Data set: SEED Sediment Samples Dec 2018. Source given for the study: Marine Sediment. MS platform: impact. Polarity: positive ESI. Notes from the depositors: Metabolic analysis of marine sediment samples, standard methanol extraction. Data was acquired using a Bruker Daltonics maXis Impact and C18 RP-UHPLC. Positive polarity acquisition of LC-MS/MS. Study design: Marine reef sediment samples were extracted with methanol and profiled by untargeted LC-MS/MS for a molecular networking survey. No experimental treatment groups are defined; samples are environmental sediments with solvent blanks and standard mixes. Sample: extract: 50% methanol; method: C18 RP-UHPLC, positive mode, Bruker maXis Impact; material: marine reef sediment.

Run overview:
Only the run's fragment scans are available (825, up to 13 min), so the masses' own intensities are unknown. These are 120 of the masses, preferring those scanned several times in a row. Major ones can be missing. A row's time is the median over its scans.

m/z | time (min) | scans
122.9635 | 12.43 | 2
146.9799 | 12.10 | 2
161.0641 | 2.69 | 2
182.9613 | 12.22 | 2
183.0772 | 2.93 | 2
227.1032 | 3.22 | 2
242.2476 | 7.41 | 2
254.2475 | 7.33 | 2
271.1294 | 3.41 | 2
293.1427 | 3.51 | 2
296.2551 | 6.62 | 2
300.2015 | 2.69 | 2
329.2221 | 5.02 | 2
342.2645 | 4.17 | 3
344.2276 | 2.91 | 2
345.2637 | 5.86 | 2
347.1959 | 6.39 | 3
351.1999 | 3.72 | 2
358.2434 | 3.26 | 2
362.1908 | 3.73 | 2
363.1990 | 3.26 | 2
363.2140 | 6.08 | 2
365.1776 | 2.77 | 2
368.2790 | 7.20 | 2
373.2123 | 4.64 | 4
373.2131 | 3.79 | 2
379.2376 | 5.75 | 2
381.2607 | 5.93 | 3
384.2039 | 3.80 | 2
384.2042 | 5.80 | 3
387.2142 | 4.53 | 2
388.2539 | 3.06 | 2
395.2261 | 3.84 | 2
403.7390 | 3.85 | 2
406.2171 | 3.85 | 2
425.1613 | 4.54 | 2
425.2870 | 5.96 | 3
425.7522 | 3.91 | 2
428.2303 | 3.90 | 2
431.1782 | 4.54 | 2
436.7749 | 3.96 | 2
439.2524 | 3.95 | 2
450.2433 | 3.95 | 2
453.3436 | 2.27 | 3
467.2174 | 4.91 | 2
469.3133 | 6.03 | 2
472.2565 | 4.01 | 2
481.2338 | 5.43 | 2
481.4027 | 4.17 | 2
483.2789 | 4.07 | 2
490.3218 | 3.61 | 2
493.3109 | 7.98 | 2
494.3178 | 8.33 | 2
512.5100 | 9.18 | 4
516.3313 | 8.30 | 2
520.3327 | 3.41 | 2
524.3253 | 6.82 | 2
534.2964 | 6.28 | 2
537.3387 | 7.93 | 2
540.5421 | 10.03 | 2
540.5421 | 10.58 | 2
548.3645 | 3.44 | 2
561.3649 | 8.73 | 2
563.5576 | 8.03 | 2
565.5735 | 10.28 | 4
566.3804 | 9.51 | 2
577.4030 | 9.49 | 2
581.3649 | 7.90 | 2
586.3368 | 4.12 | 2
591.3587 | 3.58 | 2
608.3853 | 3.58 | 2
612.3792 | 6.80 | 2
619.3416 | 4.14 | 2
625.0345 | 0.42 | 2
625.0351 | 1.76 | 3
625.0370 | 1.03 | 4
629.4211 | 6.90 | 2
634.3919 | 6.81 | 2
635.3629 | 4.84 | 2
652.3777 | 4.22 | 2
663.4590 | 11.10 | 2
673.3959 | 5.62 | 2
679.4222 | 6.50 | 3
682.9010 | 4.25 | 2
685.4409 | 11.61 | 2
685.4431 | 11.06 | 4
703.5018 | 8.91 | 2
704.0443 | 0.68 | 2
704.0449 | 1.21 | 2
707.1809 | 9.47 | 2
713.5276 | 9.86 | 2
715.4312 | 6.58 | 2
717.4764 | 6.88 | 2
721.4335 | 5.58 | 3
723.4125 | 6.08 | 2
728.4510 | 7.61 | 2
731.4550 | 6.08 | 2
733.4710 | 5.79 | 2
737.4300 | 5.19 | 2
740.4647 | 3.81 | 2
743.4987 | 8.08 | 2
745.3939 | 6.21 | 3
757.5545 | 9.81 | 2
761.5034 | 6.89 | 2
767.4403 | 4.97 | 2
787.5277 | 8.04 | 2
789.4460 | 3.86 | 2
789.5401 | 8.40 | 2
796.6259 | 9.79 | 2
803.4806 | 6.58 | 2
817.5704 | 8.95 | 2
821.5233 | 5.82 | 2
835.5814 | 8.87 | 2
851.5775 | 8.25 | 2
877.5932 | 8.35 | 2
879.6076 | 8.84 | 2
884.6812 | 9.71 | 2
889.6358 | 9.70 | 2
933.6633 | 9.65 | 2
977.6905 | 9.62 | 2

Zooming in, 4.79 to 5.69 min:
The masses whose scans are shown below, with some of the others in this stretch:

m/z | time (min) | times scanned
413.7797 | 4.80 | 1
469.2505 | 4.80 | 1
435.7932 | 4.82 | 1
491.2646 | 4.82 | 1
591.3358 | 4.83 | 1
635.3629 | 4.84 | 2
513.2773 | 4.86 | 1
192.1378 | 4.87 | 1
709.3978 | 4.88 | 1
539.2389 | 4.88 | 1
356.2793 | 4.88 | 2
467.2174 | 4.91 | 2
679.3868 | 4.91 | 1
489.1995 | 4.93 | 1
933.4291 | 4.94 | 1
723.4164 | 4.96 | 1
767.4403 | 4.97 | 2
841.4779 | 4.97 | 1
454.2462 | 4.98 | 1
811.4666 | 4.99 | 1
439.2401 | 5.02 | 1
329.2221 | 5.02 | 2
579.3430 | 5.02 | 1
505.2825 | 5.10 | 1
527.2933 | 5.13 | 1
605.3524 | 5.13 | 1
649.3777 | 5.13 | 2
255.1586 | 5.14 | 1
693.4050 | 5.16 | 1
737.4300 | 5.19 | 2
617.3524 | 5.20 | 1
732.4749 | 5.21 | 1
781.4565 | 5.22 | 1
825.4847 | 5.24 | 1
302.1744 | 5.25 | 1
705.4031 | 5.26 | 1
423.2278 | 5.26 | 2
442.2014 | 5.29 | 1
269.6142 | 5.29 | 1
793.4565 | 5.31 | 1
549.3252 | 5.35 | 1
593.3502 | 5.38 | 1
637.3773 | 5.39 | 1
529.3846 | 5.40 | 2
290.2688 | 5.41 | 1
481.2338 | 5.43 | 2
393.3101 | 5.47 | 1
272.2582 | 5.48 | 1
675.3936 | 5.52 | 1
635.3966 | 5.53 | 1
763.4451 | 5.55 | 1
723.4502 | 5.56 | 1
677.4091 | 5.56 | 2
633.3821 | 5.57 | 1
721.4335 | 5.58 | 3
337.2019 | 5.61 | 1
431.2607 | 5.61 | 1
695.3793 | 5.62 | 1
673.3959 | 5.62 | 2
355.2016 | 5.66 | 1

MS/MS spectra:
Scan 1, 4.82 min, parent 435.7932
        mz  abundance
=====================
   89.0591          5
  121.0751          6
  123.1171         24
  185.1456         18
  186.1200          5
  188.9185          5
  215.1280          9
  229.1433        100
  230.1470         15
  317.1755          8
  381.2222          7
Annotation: Low-mass fragments fit 121.0751 C7H9N2+, 89.0591 C4H9O2+.

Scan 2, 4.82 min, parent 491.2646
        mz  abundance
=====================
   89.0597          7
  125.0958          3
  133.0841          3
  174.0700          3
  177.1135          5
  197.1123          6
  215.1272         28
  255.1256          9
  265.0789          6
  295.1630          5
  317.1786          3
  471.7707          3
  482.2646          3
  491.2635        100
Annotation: Low-mass fragments fit 125.0958 C8H13O+, 89.0597 C4H9O2+.

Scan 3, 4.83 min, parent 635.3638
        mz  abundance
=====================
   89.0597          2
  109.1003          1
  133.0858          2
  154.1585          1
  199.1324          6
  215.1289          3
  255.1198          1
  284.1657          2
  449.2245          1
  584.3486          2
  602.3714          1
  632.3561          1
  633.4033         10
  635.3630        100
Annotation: Low-mass fragments fit 154.1585 C10H20N+, 109.1003 C8H13+, 89.0597 C4H9O2+.

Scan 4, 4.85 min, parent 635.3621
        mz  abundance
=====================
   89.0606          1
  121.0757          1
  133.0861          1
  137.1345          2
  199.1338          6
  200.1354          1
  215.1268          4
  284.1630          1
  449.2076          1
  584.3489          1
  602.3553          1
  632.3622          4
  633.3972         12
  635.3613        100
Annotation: Low-mass fragments fit 121.0757 C7H9N2+.

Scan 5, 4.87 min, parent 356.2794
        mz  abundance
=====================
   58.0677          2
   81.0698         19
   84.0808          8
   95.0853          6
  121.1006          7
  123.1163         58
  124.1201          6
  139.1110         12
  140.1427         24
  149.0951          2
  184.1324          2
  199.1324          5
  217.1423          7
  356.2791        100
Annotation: Ion C20H38NO4+, likely [M+H]+ of C20H37NO4; structure open. (p = 0.97).
Assigned peaks:
  m/z 81.0698 C6H9+
  m/z 84.0808 C5H10N+
  m/z 95.0853 C7H11+
  m/z 121.1006 C9H13+
  m/z 123.1163 C9H15+
  m/z 139.1110 C9H15O+
  m/z 140.1427 C9H18N+
  m/z 199.1324 C11H19O3+ loss of C9H19NO
  m/z 217.1423 C11H21O4+ loss of C9H17N
  m/z 356.2791 C20H38NO4+ precursor
Structure candidates for C20H37NO4 [M+H]+, most likely first:
  COC(=O)CCCCCCCCC(=O)OC1CC(C)(C)NC(C)(C)C1 (in silico): 20%
  not listed: 80%

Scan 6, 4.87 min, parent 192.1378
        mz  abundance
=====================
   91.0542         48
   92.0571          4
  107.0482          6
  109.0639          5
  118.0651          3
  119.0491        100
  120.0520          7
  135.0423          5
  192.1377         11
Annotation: Ion formula C12H18NO+; adduct and structure open. (p = 1.00).
Assigned peaks:
  m/z 91.0542 C7H7+ loss of C5H11NO
  m/z 107.0482 C7H7O+ loss of C5H11N
  m/z 109.0639 C7H9O+ loss of C5H9N
  m/z 119.0491 C8H7O+ loss of C4H11N
  m/z 192.1377 C12H18NO+ precursor

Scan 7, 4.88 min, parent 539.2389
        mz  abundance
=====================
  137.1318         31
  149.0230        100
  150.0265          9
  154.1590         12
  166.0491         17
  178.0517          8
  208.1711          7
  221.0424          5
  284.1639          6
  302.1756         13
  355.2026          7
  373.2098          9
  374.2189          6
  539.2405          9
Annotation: Ion C29H35N2O8+, likely [M+H]+ of C29H34N2O8; structure open. (p = 0.83).
Assigned peaks:
  m/z 137.1318 C10H17+
  m/z 149.0230 C8H5O3+
  m/z 154.1590 C10H20N+
  m/z 166.0491 C8H8NO3+
  m/z 284.1639 C18H22NO2+
  m/z 373.2098 C21H29N2O4+ loss of C8H6O4
  m/z 539.2405 C29H35N2O8+ precursor

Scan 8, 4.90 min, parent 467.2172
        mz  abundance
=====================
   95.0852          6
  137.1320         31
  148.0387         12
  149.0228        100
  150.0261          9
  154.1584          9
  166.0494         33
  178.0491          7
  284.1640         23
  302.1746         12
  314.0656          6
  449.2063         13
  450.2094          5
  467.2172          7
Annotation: Ion C26H31N2O6+, likely [M+H]+ of C26H30N2O6; structure open. (p = 0.93).
Assigned peaks:
  m/z 95.0852 C7H11+
  m/z 137.1320 C10H17+
  m/z 148.0387 C8H6NO2+
  m/z 149.0228 C8H5O3+
  m/z 154.1584 C10H20N+
  m/z 166.0494 C8H8NO3+
  m/z 178.0491 C9H8NO3+
  m/z 284.1640 C18H22NO2+ loss of C8H9NO4
  m/z 302.1746 C18H24NO3+ loss of C8H7NO3
  m/z 314.0656 C16H12NO6+ loss of C10H19N
  m/z 449.2063 C26H29N2O5+ loss of H2O
  m/z 467.2172 C26H31N2O6+ precursor

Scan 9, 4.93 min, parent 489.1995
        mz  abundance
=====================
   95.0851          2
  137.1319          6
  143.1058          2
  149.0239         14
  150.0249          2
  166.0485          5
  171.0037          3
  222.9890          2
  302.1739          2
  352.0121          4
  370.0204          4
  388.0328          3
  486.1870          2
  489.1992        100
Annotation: Comes out with scan 8, and the two masses fit one molecule, C26H30N2O6, as [M+H]+ there and [M+Na]+ here. The ion is then C26H30N2NaO6+.
Assigned peaks:
  m/z 95.0851 C7H11+
  m/z 137.1319 C10H17+
  m/z 143.1058 C8H15O2+
  m/z 166.0485 C8H8NO3+
  m/z 171.0037 C5H3N2O5+
  m/z 302.1739 C18H24NO3+ loss of C8H6NNaO3
  m/z 489.1992 C26H30N2NaO6+ precursor

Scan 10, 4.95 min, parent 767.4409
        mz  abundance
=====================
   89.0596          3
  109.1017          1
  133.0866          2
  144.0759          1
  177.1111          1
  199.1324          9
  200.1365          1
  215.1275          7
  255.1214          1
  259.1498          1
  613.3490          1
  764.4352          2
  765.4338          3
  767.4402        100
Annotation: Low-mass fragments fit 144.0759 C5H10N3O2+, 89.0596 C4H9O2+.

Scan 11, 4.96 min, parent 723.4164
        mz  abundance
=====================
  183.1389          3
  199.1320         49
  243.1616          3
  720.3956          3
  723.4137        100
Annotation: Ion formula probably C35H63O15+. A better scan would help confirm this. (p = 0.69).
Assigned peaks:
  m/z 199.1320 C11H19O3+
  m/z 723.4137 C35H63O15+ precursor

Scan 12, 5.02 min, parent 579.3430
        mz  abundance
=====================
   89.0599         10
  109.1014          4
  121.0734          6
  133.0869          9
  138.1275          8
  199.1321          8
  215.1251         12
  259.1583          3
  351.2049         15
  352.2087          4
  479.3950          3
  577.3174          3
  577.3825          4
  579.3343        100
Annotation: Low-mass fragments fit 138.1275 C9H16N+, 109.1014 C8H13+, 89.0599 C4H9O2+.

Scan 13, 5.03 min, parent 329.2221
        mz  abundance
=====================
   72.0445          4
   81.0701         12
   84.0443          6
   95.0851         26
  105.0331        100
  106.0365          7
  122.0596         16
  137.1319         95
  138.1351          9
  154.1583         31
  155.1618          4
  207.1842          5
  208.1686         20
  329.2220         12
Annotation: Ion C20H29N2O2+, likely [M+H]+ of C20H28N2O2; structure open. (p = 0.96).
Assigned peaks:
  m/z 72.0445 C3H6NO+
  m/z 81.0701 C6H9+
  m/z 84.0443 C4H6NO+
  m/z 95.0851 C7H11+
  m/z 105.0331 C7H5O+
  m/z 122.0596 C7H8NO+
  m/z 137.1319 C10H17+ loss of C10H12N2O2
  m/z 154.1583 C10H20N+ loss of C10H9NO2
  m/z 207.1842 C13H23N2+ loss of C7H6O2
  m/z 208.1686 C13H22NO+ loss of C7H7NO
  m/z 329.2220 C20H29N2O2+ precursor
Structure candidates for C20H28N2O2 [M+H]+, most likely first:
  C=CC(=O)NC1CC(C)(C)CC(C)(CNC(=O)c2ccccc2)C1 (in silico): 17%
  not listed: 83%

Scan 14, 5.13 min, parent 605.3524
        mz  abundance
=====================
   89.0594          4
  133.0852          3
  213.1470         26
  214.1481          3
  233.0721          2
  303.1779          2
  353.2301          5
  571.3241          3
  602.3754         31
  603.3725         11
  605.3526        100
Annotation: Low-mass fragments fit 89.0594 C4H9O2+.

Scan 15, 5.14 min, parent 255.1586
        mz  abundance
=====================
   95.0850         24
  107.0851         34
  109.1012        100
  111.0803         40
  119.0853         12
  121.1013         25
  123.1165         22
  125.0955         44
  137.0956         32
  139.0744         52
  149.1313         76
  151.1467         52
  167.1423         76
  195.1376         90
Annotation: Ion formula C14H23O4+; adduct and structure open. (p = 1.00).
Assigned peaks:
  m/z 95.0850 C7H11+ loss of C7H12O4
  m/z 107.0851 C8H11+ loss of C6H12O4
  m/z 109.1012 C8H13+ loss of C6H10O4
  m/z 111.0803 C7H11O+ loss of C7H12O3
  m/z 119.0853 C9H11+ loss of C5H12O4
  m/z 121.1013 C9H13+ loss of C5H10O4
  m/z 123.1165 C9H15+ loss of C5H8O4
  m/z 125.0955 C8H13O+ loss of C6H10O3
  m/z 137.0956 C9H13O+ loss of C5H10O3
  m/z 139.0744 C8H11O2+ loss of C6H12O2
  m/z 149.1313 C11H17+ loss of C3H6O4
  m/z 151.1467 C11H19+ loss of C3H4O4
  m/z 167.1423 C11H19O+ loss of C3H4O3
  m/z 195.1376 C12H19O2+ loss of C2H4O2

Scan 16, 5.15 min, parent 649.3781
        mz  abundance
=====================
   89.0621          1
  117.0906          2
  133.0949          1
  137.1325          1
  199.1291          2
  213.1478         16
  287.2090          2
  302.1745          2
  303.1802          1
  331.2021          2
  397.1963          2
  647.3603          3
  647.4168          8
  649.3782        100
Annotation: Low-mass fragments fit 137.1325 C10H17+, 117.0906 C6H13O2+.

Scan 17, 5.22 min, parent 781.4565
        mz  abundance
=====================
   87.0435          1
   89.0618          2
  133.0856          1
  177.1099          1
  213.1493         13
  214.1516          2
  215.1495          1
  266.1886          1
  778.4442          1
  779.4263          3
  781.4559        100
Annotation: Low-mass fragments fit 87.0435 C4H7O2+.

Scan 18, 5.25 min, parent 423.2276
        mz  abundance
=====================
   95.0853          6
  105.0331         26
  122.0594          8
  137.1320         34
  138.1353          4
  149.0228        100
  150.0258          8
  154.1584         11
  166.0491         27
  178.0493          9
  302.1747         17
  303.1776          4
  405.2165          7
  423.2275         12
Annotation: Ion C25H31N2O4+, likely [M+H]+ of C25H30N2O4; structure open. (p = 0.90).
Assigned peaks:
  m/z 95.0853 C7H11+
  m/z 105.0331 C7H5O+
  m/z 122.0594 C7H8NO+
  m/z 137.1320 C10H17+
  m/z 149.0228 C8H5O3+
  m/z 154.1584 C10H20N+
  m/z 166.0491 C8H8NO3+
  m/z 178.0493 C9H8NO3+
  m/z 302.1747 C18H24NO3+ loss of C7H7NO
  m/z 405.2165 C25H29N2O3+ loss of H2O
  m/z 423.2275 C25H31N2O4+ precursor

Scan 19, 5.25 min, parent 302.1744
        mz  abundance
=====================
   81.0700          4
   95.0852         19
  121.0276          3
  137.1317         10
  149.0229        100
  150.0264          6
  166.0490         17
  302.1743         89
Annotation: Ion formula C18H24NO3+; adduct and structure open. (p = 0.94).
Assigned peaks:
  m/z 81.0700 C6H9+
  m/z 95.0852 C7H11+
  m/z 137.1317 C10H17+ loss of C8H7NO3
  m/z 149.0229 C8H5O3+ loss of C10H19N
  m/z 166.0490 C8H8NO3+ loss of C10H16
  m/z 302.1743 C18H24NO3+ precursor

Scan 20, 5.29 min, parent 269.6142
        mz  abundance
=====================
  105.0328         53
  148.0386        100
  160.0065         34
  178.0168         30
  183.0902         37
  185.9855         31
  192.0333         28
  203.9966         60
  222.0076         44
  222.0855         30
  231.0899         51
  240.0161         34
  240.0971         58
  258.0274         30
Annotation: No confident match or formula.

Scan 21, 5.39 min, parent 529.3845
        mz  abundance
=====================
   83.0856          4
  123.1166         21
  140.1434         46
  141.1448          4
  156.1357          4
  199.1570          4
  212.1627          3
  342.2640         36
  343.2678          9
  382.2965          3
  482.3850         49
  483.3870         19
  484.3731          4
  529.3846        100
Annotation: Ion formula probably C28H53N2O7+. (p = 0.58).
Assigned peaks:
  m/z 83.0856 C6H11+
  m/z 123.1166 C9H15+
  m/z 140.1434 C9H18N+
  m/z 342.2640 C19H36NO4+ loss of C9H17NO3
  m/z 529.3846 C28H53N2O7+ precursor

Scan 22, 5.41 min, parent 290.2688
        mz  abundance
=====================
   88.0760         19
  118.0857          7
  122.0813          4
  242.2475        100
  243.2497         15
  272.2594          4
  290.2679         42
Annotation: Ion formula probably C16H36NO3+. (p = 0.50).
Assigned peaks:
  m/z 88.0760 C4H10NO+
  m/z 118.0857 C5H12NO2+ loss of C11H24O
  m/z 242.2475 C15H32NO+ loss of CH4O2
  m/z 290.2679 C16H36NO3+ precursor
Structure candidates for C16H36NO3 [M]+, most likely first:
  dodecyl-hydroxy-bis(2-hydroxyethyl)azanium, CCCCCCCCCCCC[N+](O)(CCO)CCO: 43%
  not listed: 57%

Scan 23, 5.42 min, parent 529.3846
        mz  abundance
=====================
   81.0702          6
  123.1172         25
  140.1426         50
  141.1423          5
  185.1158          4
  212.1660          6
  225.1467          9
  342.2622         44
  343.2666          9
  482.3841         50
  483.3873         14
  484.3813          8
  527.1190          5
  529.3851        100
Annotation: Ion formula probably C28H53N2O7+. (p = 0.58).
Assigned peaks:
  m/z 81.0702 C6H9+
  m/z 123.1172 C9H15+
  m/z 140.1426 C9H18N+
  m/z 185.1158 C10H17O3+
  m/z 342.2622 C19H36NO4+ loss of C9H17NO3
  m/z 529.3851 C28H53N2O7+ precursor

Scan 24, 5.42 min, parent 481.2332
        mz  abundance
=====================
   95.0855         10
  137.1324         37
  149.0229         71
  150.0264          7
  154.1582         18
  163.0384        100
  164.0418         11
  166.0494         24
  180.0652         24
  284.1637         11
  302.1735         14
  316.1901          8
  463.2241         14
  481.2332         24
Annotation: Ion C27H33N2O6+, likely [M+H]+ of C27H32N2O6; structure open. (p = 0.99).
Assigned peaks:
  m/z 95.0855 C7H11+
  m/z 137.1324 C10H17+
  m/z 149.0229 C8H5O3+
  m/z 154.1582 C10H20N+
  m/z 163.0384 C9H7O3+
  m/z 166.0494 C8H8NO3+
  m/z 180.0652 C9H10NO3+
  m/z 284.1637 C18H22NO2+ loss of C9H11NO4
  m/z 302.1735 C18H24NO3+ loss of C9H9NO3
  m/z 316.1901 C19H26NO3+ loss of C8H7NO3
  m/z 481.2332 C27H33N2O6+ precursor

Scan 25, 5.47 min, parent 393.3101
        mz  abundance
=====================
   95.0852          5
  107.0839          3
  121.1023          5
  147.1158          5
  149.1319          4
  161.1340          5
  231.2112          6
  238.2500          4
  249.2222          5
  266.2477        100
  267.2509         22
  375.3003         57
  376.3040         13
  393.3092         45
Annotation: Ion formula C23H41N2O3+; adduct and structure open. (p = 0.94).
Assigned peaks:
  m/z 95.0852 C7H11+
  m/z 147.1158 C11H15+
  m/z 149.1319 C11H17+
  m/z 266.2477 C17H32NO+ loss of C6H9NO2
  m/z 375.3003 C23H39N2O2+ loss of H2O
  m/z 393.3092 C23H41N2O3+ precursor

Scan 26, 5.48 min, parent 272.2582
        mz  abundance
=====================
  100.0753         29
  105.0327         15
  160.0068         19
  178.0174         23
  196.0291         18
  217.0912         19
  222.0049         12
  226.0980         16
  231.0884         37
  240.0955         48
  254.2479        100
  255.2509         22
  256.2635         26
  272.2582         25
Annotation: Ion formula C16H34NO2+; adduct and structure open. Much of the strong signal is not assigned to this ion.

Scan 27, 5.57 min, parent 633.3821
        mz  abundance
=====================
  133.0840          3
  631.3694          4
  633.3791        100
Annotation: Ion formula probably C40H49N4O3+. A better scan would help confirm this.

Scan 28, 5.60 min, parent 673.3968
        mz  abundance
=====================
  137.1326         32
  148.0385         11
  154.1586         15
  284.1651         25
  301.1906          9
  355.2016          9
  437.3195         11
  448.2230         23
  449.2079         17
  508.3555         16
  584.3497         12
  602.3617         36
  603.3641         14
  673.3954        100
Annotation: Ion formula probably C39H53N4O6+. (p = 0.64).
Assigned peaks:
  m/z 137.1326 C10H17+
  m/z 148.0385 C8H6NO2+
  m/z 154.1586 C10H20N+
  m/z 301.1906 C18H25N2O2+
  m/z 355.2016 C21H27N2O3+
  m/z 437.3195 C33H41+
  m/z 508.3555 C36H46NO+ loss of C3H7N3O5
  m/z 602.3617 C39H46N4O2+•
  m/z 673.3954 C39H53N4O6+ precursor

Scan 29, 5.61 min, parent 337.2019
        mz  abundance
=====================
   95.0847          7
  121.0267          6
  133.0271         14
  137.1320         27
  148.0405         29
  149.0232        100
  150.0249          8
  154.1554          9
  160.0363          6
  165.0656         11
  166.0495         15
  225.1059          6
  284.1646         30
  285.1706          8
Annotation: Candidate ion formulas, none certain: C19H29O5+, score 0.24. Low-mass fragments fit 137.1320 C10H17+, 95.0847 C7H11+.

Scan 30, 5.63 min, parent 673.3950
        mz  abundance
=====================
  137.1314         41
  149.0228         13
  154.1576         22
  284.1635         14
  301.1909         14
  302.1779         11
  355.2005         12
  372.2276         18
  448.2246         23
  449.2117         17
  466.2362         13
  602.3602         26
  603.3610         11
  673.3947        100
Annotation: Ion formula probably C39H53N4O6+. (p = 0.64).
Assigned peaks:
  m/z 137.1314 C10H17+
  m/z 149.0228 C8H5O3+
  m/z 154.1576 C10H20N+
  m/z 284.1635 C18H22NO2+
  m/z 301.1909 C18H25N2O2+
  m/z 302.1779 C21H22N2+•
  m/z 355.2005 C21H27N2O3+
  m/z 372.2276 C21H30N3O3+
  m/z 448.2246 C28H32O5+•
  m/z 466.2362 C31H32NO3+
  m/z 673.3947 C39H53N4O6+ precursor

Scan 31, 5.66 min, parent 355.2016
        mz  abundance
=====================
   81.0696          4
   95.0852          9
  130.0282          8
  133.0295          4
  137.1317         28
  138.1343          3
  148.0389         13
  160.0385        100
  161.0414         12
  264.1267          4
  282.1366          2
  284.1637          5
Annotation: Ion formula probably C21H27N2O3+. (p = 0.85).
Assigned peaks:
  m/z 81.0696 C6H9+
  m/z 95.0852 C7H11+
  m/z 137.1317 C10H17+
  m/z 148.0389 C8H6NO2+
  m/z 160.0385 C9H6NO2+ loss of C12H21NO
  m/z 284.1637 C18H22NO2+ loss of C3H5NO

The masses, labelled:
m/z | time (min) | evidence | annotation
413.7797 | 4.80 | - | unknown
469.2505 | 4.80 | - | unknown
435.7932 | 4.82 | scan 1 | unknown
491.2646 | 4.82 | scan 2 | unknown
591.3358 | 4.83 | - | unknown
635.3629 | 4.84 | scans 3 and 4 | unknown
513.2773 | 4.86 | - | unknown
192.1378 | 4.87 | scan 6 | C12H18NO+
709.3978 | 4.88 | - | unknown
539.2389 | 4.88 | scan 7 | probably C29H34N2O8 [M+H]+
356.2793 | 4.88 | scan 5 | probably C20H37NO4 [M+H]+
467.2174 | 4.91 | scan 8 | probably C26H30N2O6 [M+H]+
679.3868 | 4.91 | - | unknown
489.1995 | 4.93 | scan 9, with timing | probably [M+Na]+ of the molecule that gives 467.2174 (C26H30N2O6)
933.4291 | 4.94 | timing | probably [2M+H]+ of the molecule that gives 467.2174 (C26H30N2O6)
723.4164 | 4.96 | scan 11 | tentatively C35H63O15+
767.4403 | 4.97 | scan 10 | unknown
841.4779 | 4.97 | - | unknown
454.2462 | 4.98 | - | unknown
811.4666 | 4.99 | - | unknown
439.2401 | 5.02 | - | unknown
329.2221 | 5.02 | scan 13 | probably C20H28N2O2 [M+H]+
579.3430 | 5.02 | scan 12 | unknown
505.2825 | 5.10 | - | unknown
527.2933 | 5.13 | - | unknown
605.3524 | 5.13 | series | probably a PEG-type polymer or detergent, one of a series with steps of C2H4O
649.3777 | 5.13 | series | probably a PEG-type polymer or detergent, one of a series with steps of C2H4O
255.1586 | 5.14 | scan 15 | C14H23O4+
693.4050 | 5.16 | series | probably a PEG-type polymer or detergent, one of a series with steps of C2H4O
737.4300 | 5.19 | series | probably a PEG-type polymer or detergent, one of a series with steps of C2H4O
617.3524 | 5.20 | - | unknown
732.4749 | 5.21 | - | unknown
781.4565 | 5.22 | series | probably a PEG-type polymer or detergent, one of a series with steps of C2H4O
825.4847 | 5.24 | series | probably a PEG-type polymer or detergent, one of a series with steps of C2H4O
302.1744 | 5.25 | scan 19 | C18H24NO3+
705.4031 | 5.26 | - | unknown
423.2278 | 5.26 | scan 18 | probably C25H30N2O4 [M+H]+
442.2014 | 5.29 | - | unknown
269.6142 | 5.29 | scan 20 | unknown
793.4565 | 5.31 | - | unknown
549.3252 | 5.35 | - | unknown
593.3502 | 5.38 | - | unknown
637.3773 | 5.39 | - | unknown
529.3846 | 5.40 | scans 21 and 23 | tentatively C28H53N2O7+
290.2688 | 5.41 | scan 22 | tentatively C16H36NO3+
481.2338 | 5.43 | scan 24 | probably C27H32N2O6 [M+H]+
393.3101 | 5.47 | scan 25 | C23H41N2O3+
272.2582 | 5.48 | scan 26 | probably C16H34NO2+ (the spectrum may be mixed)
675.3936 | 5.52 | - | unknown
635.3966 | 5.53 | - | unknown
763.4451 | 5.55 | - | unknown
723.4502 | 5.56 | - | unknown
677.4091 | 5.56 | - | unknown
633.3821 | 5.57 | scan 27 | tentatively C40H49N4O3+
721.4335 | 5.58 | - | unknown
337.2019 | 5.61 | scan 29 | unknown
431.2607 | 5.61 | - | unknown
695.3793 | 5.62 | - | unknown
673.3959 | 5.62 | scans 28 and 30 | tentatively C39H53N4O6+
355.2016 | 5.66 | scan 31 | tentatively C21H27N2O3+

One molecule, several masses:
- At 4.91 min, 3 masses probably come from one molecule, C26H30N2O6: 467.2174 [M+H]+, 489.1995 [M+Na]+ and 933.4291 [2M+H]+.